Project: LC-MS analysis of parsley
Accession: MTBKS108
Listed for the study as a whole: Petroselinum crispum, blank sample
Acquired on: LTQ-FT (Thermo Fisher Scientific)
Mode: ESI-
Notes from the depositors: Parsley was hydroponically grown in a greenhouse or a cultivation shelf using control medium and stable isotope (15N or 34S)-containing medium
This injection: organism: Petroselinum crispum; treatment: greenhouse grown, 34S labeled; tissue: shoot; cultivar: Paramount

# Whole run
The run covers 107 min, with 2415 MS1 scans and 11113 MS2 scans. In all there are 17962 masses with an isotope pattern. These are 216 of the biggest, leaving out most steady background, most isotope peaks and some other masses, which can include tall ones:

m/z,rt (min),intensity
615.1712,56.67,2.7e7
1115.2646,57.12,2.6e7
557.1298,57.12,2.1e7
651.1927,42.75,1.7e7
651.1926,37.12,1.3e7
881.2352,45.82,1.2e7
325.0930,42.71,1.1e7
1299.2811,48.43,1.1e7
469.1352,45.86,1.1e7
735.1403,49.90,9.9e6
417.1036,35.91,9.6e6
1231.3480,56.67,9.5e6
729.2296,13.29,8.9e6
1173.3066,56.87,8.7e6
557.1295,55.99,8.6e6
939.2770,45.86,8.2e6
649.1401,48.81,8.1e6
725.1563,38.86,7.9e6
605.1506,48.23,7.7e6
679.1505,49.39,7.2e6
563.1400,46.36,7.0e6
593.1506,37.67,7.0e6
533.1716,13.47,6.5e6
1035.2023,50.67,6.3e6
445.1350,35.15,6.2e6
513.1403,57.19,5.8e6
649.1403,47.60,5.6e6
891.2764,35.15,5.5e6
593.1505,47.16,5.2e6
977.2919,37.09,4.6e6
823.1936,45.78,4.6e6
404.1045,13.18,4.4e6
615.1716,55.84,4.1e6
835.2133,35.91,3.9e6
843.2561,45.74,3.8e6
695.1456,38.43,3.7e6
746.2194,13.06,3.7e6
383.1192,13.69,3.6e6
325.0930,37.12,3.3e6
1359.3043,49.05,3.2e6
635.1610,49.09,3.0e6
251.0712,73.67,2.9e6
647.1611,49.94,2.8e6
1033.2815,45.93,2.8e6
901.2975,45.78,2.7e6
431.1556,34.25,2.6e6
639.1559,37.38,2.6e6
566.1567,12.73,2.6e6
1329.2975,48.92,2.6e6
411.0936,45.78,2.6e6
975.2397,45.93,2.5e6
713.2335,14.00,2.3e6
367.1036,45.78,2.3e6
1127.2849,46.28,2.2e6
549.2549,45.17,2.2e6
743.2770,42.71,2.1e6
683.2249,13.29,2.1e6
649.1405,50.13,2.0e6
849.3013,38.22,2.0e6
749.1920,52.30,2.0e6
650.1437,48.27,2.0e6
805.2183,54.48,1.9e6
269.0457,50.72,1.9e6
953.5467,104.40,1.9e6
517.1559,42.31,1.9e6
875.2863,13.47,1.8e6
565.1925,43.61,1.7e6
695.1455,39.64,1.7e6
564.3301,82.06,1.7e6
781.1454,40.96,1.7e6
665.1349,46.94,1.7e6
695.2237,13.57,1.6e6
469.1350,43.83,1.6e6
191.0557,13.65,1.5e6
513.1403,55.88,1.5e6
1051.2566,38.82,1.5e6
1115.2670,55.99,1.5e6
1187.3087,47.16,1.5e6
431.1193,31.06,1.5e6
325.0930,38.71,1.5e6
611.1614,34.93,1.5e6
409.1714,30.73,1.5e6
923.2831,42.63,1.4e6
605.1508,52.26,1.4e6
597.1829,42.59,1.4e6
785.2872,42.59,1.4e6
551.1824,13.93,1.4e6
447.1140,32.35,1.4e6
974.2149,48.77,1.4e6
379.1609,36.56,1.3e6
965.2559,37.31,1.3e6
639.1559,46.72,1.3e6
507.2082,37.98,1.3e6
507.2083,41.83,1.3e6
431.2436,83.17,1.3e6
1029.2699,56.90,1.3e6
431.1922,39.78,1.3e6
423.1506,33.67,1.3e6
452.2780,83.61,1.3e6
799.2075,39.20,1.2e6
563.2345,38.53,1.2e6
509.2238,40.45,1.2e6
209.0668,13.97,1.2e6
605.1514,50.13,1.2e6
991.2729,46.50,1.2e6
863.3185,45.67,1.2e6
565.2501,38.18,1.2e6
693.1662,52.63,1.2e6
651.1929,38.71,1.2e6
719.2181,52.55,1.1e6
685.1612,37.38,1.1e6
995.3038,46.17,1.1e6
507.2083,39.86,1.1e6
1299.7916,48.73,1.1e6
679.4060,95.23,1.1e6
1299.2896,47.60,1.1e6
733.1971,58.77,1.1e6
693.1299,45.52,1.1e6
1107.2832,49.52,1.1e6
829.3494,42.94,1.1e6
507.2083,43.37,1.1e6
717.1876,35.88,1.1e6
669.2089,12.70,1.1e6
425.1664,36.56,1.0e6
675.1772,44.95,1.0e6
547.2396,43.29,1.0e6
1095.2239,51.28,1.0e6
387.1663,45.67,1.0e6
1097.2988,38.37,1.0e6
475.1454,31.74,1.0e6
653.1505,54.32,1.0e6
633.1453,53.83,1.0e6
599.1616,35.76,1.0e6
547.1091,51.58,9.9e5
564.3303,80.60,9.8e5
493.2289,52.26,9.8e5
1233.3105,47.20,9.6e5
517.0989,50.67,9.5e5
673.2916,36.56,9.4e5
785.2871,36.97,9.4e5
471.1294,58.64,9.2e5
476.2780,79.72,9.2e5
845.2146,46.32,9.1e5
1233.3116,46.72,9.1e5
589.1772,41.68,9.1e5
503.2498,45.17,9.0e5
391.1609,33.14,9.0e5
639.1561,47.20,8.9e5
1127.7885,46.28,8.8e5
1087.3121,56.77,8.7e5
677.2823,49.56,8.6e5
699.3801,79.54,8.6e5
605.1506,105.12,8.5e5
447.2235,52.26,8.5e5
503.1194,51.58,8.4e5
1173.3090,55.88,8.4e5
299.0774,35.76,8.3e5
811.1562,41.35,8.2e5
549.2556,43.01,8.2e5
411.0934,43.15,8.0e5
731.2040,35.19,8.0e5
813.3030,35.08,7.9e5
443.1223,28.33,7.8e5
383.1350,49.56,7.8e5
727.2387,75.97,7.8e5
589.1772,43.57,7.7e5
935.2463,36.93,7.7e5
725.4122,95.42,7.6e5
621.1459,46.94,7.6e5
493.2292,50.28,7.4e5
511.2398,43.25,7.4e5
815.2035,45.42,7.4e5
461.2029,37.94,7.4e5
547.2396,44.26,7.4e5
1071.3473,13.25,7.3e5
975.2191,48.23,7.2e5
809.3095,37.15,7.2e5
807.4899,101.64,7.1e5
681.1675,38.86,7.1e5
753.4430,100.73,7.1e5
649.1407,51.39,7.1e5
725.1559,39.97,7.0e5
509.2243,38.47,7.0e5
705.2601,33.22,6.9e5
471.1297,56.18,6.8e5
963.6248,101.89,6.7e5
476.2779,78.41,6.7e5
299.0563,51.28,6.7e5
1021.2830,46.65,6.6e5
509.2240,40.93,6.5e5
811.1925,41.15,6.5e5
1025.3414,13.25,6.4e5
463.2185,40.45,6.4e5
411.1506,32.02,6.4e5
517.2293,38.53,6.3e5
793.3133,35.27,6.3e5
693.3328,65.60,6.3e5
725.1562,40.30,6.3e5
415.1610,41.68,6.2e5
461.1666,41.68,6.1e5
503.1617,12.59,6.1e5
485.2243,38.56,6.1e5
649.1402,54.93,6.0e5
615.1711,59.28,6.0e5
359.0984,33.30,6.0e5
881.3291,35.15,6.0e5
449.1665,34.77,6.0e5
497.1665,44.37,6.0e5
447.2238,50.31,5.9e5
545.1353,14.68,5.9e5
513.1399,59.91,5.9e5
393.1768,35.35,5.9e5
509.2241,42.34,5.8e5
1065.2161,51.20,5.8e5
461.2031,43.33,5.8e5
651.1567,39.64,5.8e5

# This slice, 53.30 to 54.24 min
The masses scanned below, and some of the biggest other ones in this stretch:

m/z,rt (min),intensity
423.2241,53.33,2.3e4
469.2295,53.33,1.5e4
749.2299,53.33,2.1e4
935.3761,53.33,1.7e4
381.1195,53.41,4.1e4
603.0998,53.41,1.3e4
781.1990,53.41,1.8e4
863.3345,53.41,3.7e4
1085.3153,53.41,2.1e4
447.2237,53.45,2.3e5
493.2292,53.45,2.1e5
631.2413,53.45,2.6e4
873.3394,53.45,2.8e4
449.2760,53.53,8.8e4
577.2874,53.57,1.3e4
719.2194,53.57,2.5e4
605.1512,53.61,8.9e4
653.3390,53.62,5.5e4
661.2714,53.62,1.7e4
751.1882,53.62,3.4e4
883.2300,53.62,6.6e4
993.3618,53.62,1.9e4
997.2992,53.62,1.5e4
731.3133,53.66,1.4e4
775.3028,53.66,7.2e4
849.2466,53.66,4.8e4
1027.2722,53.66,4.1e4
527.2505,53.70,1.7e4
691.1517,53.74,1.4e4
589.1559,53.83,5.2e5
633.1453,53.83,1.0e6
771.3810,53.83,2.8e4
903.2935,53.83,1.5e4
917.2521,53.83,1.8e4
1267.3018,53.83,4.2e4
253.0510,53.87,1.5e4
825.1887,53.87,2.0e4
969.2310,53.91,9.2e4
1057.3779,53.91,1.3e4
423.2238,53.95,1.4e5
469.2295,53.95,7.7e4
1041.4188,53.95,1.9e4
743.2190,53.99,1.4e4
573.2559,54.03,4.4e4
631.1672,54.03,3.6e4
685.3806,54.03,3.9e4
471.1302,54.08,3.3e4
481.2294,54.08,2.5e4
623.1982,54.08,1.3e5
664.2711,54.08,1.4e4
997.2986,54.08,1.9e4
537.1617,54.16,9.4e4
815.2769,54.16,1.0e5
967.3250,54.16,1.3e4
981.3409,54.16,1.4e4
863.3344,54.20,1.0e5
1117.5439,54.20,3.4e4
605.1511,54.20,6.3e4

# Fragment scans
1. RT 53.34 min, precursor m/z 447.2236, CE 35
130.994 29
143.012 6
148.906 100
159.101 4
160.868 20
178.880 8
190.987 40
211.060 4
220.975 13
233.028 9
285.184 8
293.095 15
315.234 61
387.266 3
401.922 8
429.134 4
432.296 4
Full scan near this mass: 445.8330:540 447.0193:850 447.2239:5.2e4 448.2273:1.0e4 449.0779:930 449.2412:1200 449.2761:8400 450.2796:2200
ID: Best ion formula, uncertain: C21H35O10-. A better scan would help confirm this. Much of the strong signal is not assigned to this ion.

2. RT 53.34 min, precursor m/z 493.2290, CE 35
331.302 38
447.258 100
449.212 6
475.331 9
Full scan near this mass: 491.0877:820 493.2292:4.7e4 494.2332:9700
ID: Best ion formula, uncertain: C22H37O12-. Another ion of the same compound would help confirm this. Much of the strong signal is not assigned to this ion.

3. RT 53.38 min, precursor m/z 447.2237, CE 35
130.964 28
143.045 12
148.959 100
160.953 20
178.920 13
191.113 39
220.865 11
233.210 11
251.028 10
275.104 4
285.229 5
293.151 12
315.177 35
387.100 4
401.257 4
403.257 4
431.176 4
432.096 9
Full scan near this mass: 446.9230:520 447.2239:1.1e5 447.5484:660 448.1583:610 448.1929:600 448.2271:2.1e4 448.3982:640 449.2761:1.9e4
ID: Best ion formula, uncertain: C21H35O10-. A better scan would help confirm this. Much of the strong signal is not assigned to this ion.

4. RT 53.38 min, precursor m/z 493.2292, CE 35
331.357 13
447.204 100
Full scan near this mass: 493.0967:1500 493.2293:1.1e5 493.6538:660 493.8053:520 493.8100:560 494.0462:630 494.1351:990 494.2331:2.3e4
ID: Best ion formula, uncertain: C22H37O12-. Another ion of the same compound would help confirm this. Much of the strong signal is not assigned to this ion.

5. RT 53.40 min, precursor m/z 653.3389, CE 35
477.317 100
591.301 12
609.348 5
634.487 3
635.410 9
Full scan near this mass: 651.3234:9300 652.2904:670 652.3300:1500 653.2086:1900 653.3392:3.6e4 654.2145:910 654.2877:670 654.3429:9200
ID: Formula candidates: C43H45N2O4- 0.22.

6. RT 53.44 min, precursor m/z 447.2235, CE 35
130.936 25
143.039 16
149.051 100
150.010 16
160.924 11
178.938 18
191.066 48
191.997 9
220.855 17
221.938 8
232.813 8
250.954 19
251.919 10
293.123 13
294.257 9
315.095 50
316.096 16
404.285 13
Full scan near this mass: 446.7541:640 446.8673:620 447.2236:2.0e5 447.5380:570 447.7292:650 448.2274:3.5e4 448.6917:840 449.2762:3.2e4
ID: Best ion formula, uncertain: C21H35O10-. A better scan would help confirm this. Much of the strong signal is not assigned to this ion.

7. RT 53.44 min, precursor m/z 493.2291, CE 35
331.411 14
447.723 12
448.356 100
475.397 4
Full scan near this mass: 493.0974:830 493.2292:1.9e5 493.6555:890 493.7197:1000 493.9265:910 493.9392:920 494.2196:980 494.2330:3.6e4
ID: Best ion formula, uncertain: C22H37O12-. Another ion of the same compound would help confirm this. Much of the strong signal is not assigned to this ion.

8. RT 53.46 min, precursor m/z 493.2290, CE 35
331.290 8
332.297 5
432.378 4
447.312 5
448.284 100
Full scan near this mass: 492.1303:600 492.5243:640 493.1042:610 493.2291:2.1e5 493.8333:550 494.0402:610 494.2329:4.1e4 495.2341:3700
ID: Best ion formula, uncertain: C22H37O12-. Another ion of the same compound would help confirm this. Much of the strong signal is not assigned to this ion.

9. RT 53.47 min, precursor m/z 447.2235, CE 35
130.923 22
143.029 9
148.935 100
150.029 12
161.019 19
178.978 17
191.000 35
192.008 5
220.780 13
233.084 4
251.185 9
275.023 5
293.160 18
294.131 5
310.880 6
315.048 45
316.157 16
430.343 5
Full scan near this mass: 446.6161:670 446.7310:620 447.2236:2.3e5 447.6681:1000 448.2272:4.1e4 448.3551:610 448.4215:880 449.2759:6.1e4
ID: Best ion formula, uncertain: C21H35O10-. A better scan would help confirm this. Much of the strong signal is not assigned to this ion.

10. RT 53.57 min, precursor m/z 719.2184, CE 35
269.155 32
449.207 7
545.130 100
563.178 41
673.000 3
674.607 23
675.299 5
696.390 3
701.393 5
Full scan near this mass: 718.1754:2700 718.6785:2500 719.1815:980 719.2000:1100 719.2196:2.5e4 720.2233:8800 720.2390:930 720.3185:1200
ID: Formula candidates: C28H40N4O16P- 0.10.

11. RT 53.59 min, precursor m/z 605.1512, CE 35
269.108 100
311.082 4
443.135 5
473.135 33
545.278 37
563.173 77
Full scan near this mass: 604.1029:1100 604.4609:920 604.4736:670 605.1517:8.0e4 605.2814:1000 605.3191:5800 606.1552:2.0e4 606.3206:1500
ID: Best ion formula, uncertain: C28H29O15-. A better scan would help confirm this. Much of the strong signal is not assigned to this ion.

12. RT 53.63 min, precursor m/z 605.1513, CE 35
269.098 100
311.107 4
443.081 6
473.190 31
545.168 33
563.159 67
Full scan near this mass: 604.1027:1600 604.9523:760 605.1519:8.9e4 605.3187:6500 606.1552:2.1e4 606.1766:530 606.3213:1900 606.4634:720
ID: Best ion formula, uncertain: C28H29O15-. A better scan would help confirm this. (p = 0.77).
Peak assignments: 269.098 C20H13O-

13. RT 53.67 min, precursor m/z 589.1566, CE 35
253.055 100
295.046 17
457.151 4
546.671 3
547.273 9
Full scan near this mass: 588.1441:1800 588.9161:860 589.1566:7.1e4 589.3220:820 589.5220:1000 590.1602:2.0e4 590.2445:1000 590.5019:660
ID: Formula candidates: C20H35N2O14P2- 0.23.

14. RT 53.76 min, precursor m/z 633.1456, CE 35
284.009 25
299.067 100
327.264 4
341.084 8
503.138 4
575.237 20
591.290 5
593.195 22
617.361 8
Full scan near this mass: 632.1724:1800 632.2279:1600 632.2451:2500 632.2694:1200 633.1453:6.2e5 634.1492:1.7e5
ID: Formula candidates: C21H35N2O16P2- 0.25.

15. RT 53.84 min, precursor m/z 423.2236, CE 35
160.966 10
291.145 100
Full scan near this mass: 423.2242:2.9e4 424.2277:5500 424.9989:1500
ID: Best ion formula, uncertain: C19H35O10-. Another ion of the same compound would help confirm this. (p = 0.70).
Peak assignments: 291.145 C13H23O7- (C6H12O3 lost)

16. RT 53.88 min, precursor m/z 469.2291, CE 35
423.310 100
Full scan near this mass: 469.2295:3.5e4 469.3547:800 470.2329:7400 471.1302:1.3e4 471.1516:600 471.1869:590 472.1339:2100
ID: Best ion formula, uncertain: C20H37O12-. A better scan would help confirm this. Much of the strong signal is not assigned to this ion.

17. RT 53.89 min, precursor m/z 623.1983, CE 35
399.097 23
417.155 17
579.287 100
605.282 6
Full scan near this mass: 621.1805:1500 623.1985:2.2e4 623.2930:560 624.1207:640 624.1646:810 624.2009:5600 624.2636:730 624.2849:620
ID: Best ion formula, uncertain: C29H35O15-. Much of the strong signal is not assigned to this ion.

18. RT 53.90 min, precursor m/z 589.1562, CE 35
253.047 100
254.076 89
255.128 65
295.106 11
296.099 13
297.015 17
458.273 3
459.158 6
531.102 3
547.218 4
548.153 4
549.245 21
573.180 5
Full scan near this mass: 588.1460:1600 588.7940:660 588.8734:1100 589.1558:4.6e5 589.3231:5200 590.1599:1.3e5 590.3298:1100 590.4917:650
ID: Formula candidates: C20H35N2O14P2- 0.14.

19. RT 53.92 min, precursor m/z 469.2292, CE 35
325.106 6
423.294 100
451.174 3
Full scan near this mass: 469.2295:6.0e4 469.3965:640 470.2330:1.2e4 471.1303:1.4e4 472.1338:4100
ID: Best ion formula, uncertain: C20H37O12-. A better scan would help confirm this. Much of the strong signal is not assigned to this ion.

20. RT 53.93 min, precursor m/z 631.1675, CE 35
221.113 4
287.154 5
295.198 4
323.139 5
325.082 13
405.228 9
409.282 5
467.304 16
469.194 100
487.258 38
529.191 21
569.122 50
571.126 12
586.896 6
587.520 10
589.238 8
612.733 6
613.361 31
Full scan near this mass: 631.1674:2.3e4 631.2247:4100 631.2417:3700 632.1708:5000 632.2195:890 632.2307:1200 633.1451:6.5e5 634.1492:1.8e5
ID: Best ion formula, uncertain: C30H31O15-. A better scan would help confirm this. Much of the strong signal is not assigned to this ion.

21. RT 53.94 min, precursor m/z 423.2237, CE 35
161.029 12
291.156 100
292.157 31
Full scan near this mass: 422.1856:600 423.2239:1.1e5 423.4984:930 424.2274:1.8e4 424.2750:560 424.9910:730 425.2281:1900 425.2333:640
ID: Best ion formula, uncertain: C19H35O10-. Another ion of the same compound would help confirm this. Much of the strong signal is not assigned to this ion.

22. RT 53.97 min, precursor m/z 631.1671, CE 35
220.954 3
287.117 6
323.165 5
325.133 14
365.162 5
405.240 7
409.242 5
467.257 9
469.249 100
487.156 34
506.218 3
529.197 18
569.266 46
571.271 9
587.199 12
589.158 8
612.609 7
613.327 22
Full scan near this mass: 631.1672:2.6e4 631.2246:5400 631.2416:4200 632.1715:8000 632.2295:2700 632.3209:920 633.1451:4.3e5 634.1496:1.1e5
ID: Best ion formula, uncertain: C30H31O15-. A better scan would help confirm this. Much of the strong signal is not assigned to this ion.

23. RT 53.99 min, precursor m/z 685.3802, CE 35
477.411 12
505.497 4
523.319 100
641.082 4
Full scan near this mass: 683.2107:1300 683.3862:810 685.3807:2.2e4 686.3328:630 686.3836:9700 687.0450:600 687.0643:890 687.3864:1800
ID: Best ion formula, uncertain: C35H57O13-. Much of the strong signal is not assigned to this ion.

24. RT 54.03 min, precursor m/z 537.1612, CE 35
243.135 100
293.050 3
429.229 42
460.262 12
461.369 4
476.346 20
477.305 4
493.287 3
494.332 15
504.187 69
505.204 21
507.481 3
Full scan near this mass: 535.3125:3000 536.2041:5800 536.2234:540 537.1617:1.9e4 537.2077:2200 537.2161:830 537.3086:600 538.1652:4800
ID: Best ion formula, uncertain: C25H29O13-. A better scan would help confirm this. Much of the strong signal is not assigned to this ion.

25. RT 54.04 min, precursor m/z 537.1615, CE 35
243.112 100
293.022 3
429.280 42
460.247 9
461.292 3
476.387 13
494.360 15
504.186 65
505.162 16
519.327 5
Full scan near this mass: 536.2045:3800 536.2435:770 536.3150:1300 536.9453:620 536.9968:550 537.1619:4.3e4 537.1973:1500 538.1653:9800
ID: Best ion formula, uncertain: C25H29O13-. A better scan would help confirm this. Much of the strong signal is not assigned to this ion.

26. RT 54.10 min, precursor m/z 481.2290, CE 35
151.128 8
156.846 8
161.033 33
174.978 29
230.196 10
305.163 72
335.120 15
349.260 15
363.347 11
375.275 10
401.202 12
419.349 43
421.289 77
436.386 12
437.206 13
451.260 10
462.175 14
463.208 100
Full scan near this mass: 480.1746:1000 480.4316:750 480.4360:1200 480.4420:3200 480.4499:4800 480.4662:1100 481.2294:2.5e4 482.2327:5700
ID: Best ion formula, uncertain: C21H37O12-. Much of the strong signal is not assigned to this ion.

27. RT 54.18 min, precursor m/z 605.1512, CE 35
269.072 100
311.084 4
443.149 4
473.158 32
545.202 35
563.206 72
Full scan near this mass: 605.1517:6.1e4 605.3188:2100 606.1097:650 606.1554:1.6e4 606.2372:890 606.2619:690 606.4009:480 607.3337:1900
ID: Best ion formula, uncertain: C28H29O15-. A better scan would help confirm this. Much of the strong signal is not assigned to this ion.

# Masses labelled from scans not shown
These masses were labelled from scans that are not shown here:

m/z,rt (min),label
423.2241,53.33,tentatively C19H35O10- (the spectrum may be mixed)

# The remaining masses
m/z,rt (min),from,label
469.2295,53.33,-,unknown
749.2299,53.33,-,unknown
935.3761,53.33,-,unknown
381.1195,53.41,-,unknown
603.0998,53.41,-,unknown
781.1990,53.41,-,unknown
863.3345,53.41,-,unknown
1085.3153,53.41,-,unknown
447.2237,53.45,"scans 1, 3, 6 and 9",tentatively C21H35O10- (the spectrum may be mixed)
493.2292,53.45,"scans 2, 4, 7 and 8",tentatively C22H37O12- (the spectrum may be mixed)
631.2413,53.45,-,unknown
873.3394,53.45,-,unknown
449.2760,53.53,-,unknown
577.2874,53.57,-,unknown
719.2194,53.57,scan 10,unknown
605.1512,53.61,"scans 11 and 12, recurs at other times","tentatively C28H29O15- (the spectrum may be mixed) (perhaps background, or a peak's tail)"
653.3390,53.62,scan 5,unknown
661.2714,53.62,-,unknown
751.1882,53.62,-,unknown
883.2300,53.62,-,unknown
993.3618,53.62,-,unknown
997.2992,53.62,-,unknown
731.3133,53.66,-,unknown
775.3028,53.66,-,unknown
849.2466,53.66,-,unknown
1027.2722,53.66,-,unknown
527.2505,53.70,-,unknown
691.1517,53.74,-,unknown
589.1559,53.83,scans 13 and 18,unknown
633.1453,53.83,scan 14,unknown
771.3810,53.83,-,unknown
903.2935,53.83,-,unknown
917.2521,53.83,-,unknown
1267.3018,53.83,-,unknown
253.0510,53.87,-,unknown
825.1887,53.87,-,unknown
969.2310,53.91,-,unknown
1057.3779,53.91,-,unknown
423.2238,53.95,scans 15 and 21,tentatively C19H35O10-
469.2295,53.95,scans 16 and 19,tentatively C20H37O12- (the spectrum may be mixed)
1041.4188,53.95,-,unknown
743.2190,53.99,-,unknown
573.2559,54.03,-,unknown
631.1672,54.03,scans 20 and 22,tentatively C30H31O15- (the spectrum may be mixed)
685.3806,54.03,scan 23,tentatively C35H57O13- (the spectrum may be mixed)
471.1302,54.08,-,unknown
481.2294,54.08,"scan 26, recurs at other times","tentatively C21H37O12- (the spectrum may be mixed) (perhaps background, or a peak's tail)"
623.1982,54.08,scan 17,tentatively C29H35O15- (the spectrum may be mixed)
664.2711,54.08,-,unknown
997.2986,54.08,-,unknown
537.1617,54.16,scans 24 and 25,tentatively C25H29O13- (the spectrum may be mixed)
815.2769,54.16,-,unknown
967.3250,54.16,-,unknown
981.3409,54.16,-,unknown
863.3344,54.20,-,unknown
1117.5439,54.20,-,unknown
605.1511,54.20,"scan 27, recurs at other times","tentatively C28H29O15- (the spectrum may be mixed) (perhaps background, or a peak's tail)"